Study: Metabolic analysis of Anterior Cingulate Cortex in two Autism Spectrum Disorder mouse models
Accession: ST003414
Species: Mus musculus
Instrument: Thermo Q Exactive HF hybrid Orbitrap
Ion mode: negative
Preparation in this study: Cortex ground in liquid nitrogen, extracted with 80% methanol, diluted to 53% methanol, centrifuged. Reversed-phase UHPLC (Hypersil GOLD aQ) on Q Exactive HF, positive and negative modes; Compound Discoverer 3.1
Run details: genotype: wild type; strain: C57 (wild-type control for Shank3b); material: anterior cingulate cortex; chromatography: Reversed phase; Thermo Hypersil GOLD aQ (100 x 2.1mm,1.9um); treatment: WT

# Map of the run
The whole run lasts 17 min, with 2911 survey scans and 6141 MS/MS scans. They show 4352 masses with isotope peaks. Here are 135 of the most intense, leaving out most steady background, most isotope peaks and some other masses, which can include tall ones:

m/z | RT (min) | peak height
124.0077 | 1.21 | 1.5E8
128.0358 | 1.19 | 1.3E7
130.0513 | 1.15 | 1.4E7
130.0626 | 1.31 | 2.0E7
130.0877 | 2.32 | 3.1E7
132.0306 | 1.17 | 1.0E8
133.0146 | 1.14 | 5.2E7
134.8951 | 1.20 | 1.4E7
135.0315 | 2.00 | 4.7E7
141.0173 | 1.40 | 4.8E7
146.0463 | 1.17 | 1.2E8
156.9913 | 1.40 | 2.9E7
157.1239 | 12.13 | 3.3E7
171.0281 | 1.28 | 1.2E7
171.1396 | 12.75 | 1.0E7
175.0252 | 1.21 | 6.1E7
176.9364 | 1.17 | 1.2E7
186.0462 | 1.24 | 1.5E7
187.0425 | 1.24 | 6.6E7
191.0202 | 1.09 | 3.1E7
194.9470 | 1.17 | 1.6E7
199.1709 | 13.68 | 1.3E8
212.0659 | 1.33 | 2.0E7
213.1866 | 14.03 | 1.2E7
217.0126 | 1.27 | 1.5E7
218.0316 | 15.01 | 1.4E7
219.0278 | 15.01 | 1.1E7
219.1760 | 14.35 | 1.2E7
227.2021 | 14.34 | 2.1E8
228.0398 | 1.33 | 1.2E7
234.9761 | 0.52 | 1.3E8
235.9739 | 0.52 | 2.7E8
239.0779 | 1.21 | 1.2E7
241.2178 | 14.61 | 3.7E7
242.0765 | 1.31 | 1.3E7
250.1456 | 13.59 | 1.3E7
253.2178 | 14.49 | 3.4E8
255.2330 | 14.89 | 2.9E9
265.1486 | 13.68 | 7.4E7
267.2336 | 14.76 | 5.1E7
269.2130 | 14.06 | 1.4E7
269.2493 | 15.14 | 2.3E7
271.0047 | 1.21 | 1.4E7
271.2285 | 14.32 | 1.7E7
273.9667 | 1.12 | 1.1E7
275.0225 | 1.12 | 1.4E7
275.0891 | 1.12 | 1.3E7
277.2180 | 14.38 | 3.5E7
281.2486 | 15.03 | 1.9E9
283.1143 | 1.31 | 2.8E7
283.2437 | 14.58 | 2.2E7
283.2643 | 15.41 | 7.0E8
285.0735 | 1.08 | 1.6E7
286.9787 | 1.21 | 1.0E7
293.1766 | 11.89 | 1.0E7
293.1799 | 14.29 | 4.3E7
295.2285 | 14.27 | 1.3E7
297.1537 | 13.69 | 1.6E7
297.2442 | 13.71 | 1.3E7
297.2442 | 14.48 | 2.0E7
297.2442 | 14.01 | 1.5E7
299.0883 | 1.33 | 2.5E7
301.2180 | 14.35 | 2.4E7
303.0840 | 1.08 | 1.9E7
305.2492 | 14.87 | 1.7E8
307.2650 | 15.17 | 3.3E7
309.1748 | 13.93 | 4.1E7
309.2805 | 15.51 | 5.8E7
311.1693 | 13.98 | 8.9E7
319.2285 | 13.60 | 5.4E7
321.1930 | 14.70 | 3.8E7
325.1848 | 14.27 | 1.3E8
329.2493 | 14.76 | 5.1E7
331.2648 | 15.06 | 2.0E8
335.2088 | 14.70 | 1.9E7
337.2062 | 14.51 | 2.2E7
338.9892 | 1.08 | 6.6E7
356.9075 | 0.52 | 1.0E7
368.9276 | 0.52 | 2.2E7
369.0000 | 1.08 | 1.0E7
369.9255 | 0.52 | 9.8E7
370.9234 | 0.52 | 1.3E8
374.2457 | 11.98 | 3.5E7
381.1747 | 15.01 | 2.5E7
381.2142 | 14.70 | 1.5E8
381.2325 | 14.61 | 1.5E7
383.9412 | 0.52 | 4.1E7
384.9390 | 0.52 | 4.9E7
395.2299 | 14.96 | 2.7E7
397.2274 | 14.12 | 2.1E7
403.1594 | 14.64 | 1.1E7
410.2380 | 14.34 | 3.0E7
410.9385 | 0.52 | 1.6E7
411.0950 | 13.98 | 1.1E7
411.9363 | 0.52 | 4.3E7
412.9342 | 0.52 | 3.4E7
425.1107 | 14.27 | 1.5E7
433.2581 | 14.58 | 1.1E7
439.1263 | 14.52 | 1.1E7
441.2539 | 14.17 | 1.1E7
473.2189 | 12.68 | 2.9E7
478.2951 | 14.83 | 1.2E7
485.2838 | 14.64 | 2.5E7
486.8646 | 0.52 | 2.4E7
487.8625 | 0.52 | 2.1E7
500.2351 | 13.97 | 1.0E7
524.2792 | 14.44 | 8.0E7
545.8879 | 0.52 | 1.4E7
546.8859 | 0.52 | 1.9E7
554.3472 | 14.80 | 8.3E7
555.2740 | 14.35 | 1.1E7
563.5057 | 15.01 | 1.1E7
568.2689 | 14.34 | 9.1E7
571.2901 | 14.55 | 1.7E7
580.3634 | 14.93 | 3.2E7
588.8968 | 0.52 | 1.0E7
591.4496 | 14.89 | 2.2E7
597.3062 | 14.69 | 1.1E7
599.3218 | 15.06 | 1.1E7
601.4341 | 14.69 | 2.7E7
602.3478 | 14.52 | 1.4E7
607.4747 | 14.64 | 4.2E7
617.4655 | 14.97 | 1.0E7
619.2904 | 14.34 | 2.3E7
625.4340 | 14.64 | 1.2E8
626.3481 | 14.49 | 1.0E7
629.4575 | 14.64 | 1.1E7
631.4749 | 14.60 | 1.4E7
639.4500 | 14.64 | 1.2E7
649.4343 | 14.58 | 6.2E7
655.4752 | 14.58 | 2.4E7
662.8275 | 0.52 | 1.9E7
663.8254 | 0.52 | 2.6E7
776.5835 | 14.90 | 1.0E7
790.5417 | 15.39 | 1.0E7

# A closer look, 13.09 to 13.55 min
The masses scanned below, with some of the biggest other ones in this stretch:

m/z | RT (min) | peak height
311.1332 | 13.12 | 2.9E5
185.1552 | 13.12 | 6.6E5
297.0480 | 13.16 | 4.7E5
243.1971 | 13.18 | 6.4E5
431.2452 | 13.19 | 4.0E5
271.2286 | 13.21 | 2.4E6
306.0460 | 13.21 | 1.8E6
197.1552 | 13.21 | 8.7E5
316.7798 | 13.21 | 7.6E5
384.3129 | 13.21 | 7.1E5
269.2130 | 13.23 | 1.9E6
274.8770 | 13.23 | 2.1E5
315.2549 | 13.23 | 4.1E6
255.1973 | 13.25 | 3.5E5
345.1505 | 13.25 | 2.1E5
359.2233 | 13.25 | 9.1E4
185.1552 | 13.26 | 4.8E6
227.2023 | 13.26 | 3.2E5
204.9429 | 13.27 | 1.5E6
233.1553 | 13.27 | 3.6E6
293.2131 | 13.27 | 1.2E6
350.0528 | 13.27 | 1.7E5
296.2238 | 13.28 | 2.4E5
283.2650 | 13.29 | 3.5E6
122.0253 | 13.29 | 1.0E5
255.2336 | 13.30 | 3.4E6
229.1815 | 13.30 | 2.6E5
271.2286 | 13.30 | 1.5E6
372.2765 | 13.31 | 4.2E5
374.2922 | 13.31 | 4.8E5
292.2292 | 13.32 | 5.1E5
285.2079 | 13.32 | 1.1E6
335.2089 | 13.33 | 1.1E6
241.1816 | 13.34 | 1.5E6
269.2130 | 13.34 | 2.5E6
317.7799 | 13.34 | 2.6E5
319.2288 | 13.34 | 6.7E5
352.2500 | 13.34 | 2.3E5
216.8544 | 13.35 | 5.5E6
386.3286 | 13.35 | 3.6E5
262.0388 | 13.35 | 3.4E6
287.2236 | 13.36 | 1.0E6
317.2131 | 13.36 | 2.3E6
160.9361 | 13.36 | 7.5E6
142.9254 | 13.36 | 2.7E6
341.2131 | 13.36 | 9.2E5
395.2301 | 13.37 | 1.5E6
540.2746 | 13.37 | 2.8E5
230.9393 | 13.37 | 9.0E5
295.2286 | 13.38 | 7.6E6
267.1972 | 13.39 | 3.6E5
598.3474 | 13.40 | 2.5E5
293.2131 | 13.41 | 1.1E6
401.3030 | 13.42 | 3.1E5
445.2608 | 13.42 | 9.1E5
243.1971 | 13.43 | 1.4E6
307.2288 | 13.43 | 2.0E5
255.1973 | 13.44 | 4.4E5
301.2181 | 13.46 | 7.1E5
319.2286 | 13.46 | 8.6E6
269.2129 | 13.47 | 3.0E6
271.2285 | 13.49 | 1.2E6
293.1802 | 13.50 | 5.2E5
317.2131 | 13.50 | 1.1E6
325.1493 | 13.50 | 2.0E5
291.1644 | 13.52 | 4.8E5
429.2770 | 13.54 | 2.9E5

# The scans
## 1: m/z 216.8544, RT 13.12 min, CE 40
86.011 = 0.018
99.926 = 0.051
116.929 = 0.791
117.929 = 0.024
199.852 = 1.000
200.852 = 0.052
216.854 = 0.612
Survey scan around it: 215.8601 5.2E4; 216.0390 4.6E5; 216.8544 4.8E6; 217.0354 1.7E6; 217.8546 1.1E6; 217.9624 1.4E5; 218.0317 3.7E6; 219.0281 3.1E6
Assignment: Likely inorganic or metal-containing ion.

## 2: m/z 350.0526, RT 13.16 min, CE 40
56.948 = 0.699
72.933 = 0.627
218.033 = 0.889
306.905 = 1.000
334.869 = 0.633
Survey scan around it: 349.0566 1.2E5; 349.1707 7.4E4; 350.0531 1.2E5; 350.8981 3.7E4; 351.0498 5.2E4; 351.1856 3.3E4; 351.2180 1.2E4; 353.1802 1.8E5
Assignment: Likely inorganic or metal-containing ion.

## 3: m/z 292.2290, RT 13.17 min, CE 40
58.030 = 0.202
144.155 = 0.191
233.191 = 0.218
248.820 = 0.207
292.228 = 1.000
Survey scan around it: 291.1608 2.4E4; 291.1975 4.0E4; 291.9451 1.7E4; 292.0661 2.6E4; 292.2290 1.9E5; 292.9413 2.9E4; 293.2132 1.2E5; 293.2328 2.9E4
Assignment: Ion formula probably C18H30NO2-.
Fragment ions:
- 58.030 C2H4NO-
- 233.191 C16H25O- (loss of C2H5NO)
- 292.228 C18H30NO2- (precursor)

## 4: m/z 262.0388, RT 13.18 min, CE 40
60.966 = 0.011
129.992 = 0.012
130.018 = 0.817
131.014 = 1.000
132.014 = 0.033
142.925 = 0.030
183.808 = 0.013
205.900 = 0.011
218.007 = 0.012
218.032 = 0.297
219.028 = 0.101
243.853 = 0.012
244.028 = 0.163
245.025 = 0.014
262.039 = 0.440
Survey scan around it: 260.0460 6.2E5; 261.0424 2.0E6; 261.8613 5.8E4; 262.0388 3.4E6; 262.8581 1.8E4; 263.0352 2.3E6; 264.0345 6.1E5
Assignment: Likely metal adduct ion.

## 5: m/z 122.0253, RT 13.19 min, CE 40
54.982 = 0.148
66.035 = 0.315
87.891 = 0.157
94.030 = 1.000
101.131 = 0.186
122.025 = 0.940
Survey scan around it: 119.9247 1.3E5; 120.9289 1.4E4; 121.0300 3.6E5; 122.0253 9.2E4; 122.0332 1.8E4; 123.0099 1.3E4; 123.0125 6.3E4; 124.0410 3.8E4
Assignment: Mass differences fit CO to 94.030. Formula candidates: C6H4NO2-, score 0.55. If right, neutral C6H5NO2, [M-H]-. Assuming C6H4NO2-: fragments: 94.030 C5H4NO-, 66.035 C4H4N-. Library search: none.

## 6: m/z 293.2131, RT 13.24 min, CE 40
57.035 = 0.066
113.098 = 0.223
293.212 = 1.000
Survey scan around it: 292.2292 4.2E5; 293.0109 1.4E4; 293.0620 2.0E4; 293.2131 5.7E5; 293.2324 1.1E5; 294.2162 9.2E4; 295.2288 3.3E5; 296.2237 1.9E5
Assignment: Ion formula C18H29O3-; adduct and structure open.
Fragment ions:
- 57.035 C3H5O-
- 113.098 C7H13O-
- 293.212 C18H29O3- (precursor)

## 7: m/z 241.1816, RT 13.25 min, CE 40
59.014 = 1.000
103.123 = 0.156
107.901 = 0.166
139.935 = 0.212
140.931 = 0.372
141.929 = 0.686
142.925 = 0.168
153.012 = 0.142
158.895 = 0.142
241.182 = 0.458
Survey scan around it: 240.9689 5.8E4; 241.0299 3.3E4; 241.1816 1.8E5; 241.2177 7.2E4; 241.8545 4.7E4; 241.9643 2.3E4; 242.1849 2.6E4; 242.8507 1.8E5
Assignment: Ion formula C14H25O3-; adduct and structure open. A better scan would help confirm this. The spectrum may be mixed.

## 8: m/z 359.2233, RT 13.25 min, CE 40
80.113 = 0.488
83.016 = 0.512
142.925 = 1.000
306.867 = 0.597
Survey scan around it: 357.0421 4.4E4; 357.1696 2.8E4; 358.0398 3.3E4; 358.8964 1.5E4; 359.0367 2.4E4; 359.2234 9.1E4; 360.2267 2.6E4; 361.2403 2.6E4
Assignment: Ion formula probably C22H31O4-. Some main peaks are unassigned, so the spectrum may be mixed.

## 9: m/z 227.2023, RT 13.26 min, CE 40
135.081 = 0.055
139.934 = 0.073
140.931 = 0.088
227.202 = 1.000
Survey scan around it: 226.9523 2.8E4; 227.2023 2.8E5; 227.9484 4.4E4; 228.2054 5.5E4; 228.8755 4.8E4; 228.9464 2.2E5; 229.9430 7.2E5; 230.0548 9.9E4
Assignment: Ion formula C14H27O2-; adduct and structure open.

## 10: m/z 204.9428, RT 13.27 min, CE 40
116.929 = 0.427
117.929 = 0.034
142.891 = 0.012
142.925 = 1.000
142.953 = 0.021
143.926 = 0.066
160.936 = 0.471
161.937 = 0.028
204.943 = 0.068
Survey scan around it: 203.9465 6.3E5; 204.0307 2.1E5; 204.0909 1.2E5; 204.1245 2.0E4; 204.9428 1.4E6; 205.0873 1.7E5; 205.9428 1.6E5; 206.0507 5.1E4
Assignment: Likely inorganic or metal-containing ion.

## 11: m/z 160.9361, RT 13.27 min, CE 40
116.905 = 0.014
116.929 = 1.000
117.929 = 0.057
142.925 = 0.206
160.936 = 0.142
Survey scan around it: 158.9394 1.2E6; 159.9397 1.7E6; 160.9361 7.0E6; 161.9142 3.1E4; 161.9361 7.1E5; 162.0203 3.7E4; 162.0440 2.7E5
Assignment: Likely inorganic or metal-containing ion.

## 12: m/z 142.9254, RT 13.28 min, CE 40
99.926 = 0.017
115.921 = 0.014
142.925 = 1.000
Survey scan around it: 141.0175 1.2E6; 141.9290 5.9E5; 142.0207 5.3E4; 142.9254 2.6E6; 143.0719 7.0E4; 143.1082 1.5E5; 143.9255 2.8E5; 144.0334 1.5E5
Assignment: Ion formula probably C3BrN2-.

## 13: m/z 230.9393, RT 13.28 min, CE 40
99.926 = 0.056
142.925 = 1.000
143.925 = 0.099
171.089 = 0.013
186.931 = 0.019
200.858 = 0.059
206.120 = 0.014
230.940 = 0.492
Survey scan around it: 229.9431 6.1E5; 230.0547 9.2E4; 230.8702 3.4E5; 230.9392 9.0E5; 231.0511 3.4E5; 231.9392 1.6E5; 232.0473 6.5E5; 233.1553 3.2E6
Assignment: Likely inorganic or metal-containing ion.

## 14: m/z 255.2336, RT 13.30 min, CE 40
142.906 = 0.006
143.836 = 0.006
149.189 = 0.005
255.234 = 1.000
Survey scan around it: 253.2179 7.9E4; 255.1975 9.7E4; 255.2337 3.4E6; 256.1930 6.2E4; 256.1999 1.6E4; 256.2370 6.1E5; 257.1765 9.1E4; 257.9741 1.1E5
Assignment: Ion formula C16H31O2-; adduct and structure open.

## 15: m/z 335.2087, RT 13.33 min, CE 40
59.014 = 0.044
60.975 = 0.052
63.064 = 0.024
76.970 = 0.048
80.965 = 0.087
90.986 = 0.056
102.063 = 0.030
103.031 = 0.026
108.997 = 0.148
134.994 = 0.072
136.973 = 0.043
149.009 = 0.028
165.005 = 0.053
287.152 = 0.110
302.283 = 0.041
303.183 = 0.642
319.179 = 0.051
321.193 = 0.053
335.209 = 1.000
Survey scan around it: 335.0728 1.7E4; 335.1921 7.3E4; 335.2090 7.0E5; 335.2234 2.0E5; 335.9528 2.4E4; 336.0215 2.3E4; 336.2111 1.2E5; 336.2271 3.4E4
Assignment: Mass differences fit CH4O to 303.183. Formula candidates: C16H31O7-, score 0.86. Assuming C16H31O7-: assigned ions: 321.193 C15H29O7-, 303.183 C15H27O6-, 287.152 C14H23O6-, 165.005 C4H5O7-, 149.009 C4H5O6-, 134.994 C3H3O6-, 59.014 C2H3O2-. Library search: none.

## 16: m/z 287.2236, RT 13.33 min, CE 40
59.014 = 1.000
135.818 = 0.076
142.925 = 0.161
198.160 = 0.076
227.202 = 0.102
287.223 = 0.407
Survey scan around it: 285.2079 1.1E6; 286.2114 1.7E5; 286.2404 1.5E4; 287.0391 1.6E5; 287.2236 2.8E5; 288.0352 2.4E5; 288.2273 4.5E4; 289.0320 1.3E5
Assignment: Ion formula C16H31O4-; adduct and structure open.
Fragment ions:
- 59.014 C2H3O2-
- 227.202 C14H27O2- (loss of C2H4O2)
- 287.223 C16H31O4- (precursor)

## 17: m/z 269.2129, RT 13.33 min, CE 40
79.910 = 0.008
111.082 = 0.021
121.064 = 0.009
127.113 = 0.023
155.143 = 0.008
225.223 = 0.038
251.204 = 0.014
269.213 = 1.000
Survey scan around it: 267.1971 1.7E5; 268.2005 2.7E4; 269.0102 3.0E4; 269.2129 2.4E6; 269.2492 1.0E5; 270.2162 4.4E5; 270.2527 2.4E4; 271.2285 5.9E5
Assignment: Ion formula C16H29O3-; adduct and structure open. Likely class: Fatty Acyls.
Fragment ions:
- 111.082 C7H11O-
- 127.113 C8H15O-
- 225.223 C15H29O- (loss of CO2)
- 269.213 C16H29O3- (precursor)

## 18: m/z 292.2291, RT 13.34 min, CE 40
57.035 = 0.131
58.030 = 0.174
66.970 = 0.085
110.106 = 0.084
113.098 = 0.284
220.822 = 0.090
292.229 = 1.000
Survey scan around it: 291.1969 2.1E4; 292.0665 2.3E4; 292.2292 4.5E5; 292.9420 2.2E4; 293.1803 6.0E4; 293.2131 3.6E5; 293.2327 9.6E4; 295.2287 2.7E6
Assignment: C18H30NO2-; most likely C18H31NO2 as [M-H]-. No structure assigned.
Fragment ions:
- 57.035 C3H5O-
- 58.030 C2H4NO-
- 113.098 C7H13O-
- 292.229 C18H30NO2- (precursor)

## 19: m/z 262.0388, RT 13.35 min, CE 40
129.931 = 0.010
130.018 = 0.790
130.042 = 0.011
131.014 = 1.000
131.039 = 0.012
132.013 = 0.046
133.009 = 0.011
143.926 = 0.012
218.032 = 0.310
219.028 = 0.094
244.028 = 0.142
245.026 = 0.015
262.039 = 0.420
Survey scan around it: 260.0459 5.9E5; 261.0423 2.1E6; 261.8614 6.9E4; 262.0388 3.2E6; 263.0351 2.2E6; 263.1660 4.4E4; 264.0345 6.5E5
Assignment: Likely metal adduct ion.

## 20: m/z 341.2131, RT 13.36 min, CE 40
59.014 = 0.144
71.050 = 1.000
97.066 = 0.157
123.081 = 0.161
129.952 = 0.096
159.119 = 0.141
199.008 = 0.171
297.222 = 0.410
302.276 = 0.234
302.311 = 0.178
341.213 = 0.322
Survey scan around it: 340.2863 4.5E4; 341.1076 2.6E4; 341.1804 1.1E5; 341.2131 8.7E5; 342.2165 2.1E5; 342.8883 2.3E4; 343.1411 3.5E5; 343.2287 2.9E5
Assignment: C22H29O3-; most likely C22H30O3 as [M-H]-. No structure assigned.
Fragment ions:
- 59.014 C2H3O2-
- 71.050 C4H7O-
- 97.066 C6H9O-
- 123.081 C8H11O-
- 159.119 C12H15-
- 341.213 C22H29O3- (precursor)

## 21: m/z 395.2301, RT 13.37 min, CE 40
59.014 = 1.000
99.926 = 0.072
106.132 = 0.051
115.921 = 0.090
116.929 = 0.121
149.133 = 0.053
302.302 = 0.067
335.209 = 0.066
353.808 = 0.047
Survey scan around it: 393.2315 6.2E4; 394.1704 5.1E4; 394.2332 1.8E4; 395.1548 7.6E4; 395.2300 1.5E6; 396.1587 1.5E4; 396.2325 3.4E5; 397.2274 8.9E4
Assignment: Formula candidates: C18H35O9-, score 0.55. Assuming C18H35O9-: assigned ions: 335.209 C16H31O7-, 59.014 C2H3O2-. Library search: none.

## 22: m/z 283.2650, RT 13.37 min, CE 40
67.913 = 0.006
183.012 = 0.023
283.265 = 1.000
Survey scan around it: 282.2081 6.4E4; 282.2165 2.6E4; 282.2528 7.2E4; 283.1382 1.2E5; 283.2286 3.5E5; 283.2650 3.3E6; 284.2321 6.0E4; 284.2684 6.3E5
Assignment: Ion formula probably C18H35O2-. A better scan would help confirm this.

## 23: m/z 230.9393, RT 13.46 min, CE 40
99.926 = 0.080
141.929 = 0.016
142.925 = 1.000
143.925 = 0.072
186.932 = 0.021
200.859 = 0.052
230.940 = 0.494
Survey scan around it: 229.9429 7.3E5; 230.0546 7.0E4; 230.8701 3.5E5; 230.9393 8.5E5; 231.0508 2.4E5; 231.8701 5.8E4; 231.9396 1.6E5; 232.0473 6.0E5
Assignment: Likely inorganic or metal-containing ion.

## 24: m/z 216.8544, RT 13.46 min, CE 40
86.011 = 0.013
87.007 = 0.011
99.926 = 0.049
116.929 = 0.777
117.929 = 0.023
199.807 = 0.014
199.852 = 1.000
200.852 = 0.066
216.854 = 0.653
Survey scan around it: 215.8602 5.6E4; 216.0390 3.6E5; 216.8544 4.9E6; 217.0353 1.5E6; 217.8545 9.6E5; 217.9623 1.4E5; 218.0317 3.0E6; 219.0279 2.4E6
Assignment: Likely inorganic or metal-containing ion.

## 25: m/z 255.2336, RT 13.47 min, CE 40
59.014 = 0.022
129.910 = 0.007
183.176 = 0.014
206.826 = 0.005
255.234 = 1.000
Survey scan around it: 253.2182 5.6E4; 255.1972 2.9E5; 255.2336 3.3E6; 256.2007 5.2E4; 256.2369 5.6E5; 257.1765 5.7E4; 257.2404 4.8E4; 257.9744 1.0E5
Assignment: Ion formula C16H31O2-; adduct and structure open.
Fragment ions:
- 59.014 C2H3O2-
- 183.176 C12H23O- (loss of C4H8O)
- 255.234 C16H31O2- (precursor)

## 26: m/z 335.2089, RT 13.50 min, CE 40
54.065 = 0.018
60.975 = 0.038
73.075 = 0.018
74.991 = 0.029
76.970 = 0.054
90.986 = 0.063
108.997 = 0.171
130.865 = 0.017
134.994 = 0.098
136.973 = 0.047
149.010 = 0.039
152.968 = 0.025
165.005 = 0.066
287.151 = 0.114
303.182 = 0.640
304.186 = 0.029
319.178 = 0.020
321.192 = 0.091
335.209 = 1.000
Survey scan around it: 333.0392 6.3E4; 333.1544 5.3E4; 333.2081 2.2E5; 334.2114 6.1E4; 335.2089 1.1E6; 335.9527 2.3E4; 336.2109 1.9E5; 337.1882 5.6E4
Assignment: Mass differences fit CH4O to 303.182. Formula candidates: C16H31O7-, score 0.84; C17H27N4O3-, score 0.08. If right, neutral C16H32O7, [M-H]-. Assuming C16H31O7-: assigned ions: 321.192 C15H29O7-, 303.182 C15H27O6-, 287.151 C14H23O6-, 165.005 C4H5O7-, 149.010 C4H5O6-, 134.994 C3H3O6-. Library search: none.

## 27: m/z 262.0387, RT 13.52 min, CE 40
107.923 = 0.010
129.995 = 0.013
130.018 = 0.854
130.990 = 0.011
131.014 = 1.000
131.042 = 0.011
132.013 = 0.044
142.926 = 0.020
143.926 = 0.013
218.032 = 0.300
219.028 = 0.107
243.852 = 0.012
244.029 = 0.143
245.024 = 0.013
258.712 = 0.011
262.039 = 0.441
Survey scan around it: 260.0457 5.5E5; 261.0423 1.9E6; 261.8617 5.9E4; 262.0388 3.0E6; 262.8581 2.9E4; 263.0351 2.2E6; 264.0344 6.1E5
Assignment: Likely metal adduct ion.

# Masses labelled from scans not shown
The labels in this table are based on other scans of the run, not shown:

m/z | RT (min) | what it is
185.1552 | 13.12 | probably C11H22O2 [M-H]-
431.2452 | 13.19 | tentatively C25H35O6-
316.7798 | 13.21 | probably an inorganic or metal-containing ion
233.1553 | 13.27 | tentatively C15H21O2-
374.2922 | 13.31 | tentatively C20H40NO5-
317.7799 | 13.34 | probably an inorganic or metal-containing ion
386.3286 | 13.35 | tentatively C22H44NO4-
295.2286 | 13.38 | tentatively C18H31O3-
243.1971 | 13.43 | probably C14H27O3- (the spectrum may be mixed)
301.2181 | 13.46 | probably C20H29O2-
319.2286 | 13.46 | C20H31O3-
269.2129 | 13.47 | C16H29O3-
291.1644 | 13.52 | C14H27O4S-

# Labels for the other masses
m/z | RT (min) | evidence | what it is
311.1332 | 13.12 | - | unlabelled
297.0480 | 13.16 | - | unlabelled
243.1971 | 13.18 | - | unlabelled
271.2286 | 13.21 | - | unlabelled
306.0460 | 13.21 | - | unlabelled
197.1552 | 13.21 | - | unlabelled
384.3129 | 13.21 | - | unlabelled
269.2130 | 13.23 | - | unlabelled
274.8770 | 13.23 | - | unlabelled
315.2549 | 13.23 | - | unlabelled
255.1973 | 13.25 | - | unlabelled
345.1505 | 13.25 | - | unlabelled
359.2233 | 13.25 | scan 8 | tentatively C22H31O4- (the spectrum may be mixed)
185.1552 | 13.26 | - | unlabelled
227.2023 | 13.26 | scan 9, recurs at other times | probably C14H27O2- (perhaps background, or a peak's tail)
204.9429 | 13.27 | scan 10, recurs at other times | probably an inorganic or metal-containing ion (perhaps background, or a peak's tail)
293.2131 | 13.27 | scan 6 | C18H29O3-
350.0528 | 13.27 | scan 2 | probably an inorganic or metal-containing ion
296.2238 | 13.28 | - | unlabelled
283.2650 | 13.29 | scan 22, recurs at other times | tentatively C18H35O2- (perhaps background, or a peak's tail)
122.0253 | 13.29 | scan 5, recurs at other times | unlabelled (perhaps background, or a peak's tail)
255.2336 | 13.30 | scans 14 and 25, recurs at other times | probably C16H31O2- (perhaps background, or a peak's tail)
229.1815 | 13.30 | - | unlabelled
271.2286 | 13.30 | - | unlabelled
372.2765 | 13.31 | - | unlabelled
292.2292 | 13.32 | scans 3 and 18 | probably C18H31NO2 [M-H]-
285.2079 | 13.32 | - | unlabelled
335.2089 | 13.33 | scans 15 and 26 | unlabelled
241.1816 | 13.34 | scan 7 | probably C14H25O3- (the spectrum may be mixed)
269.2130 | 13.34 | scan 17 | C16H29O3-
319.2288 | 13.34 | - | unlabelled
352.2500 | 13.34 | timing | probably [M+CH3COO]- of the molecule that gives 292.2292 (C18H31NO2)
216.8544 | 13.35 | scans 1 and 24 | probably an inorganic or metal-containing ion
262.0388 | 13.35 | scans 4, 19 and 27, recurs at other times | probably a metal adduct ion (perhaps background, or a peak's tail)
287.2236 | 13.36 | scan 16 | C16H31O4-
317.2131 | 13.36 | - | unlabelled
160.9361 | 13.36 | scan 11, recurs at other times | probably an inorganic or metal-containing ion (perhaps background, or a peak's tail)
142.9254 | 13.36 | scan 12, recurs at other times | tentatively C3BrN2- (perhaps background, or a peak's tail)
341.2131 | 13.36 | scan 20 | probably C22H30O3 [M-H]-
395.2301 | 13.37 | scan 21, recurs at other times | unlabelled (perhaps background, or a peak's tail)
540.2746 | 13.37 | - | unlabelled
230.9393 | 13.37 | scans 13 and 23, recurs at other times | probably an inorganic or metal-containing ion (perhaps background, or a peak's tail)
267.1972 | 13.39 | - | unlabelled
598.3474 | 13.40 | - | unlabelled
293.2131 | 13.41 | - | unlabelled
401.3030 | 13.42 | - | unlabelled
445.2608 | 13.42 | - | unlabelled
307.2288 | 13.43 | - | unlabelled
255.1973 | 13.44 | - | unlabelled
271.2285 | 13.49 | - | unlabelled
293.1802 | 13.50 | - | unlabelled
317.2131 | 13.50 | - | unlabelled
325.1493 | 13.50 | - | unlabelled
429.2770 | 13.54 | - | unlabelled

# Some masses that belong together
- At 13.32 min, 2 masses probably come from one molecule, C18H31NO2: 292.2292 [M-H]- and 352.2500 [M+CH3COO]-.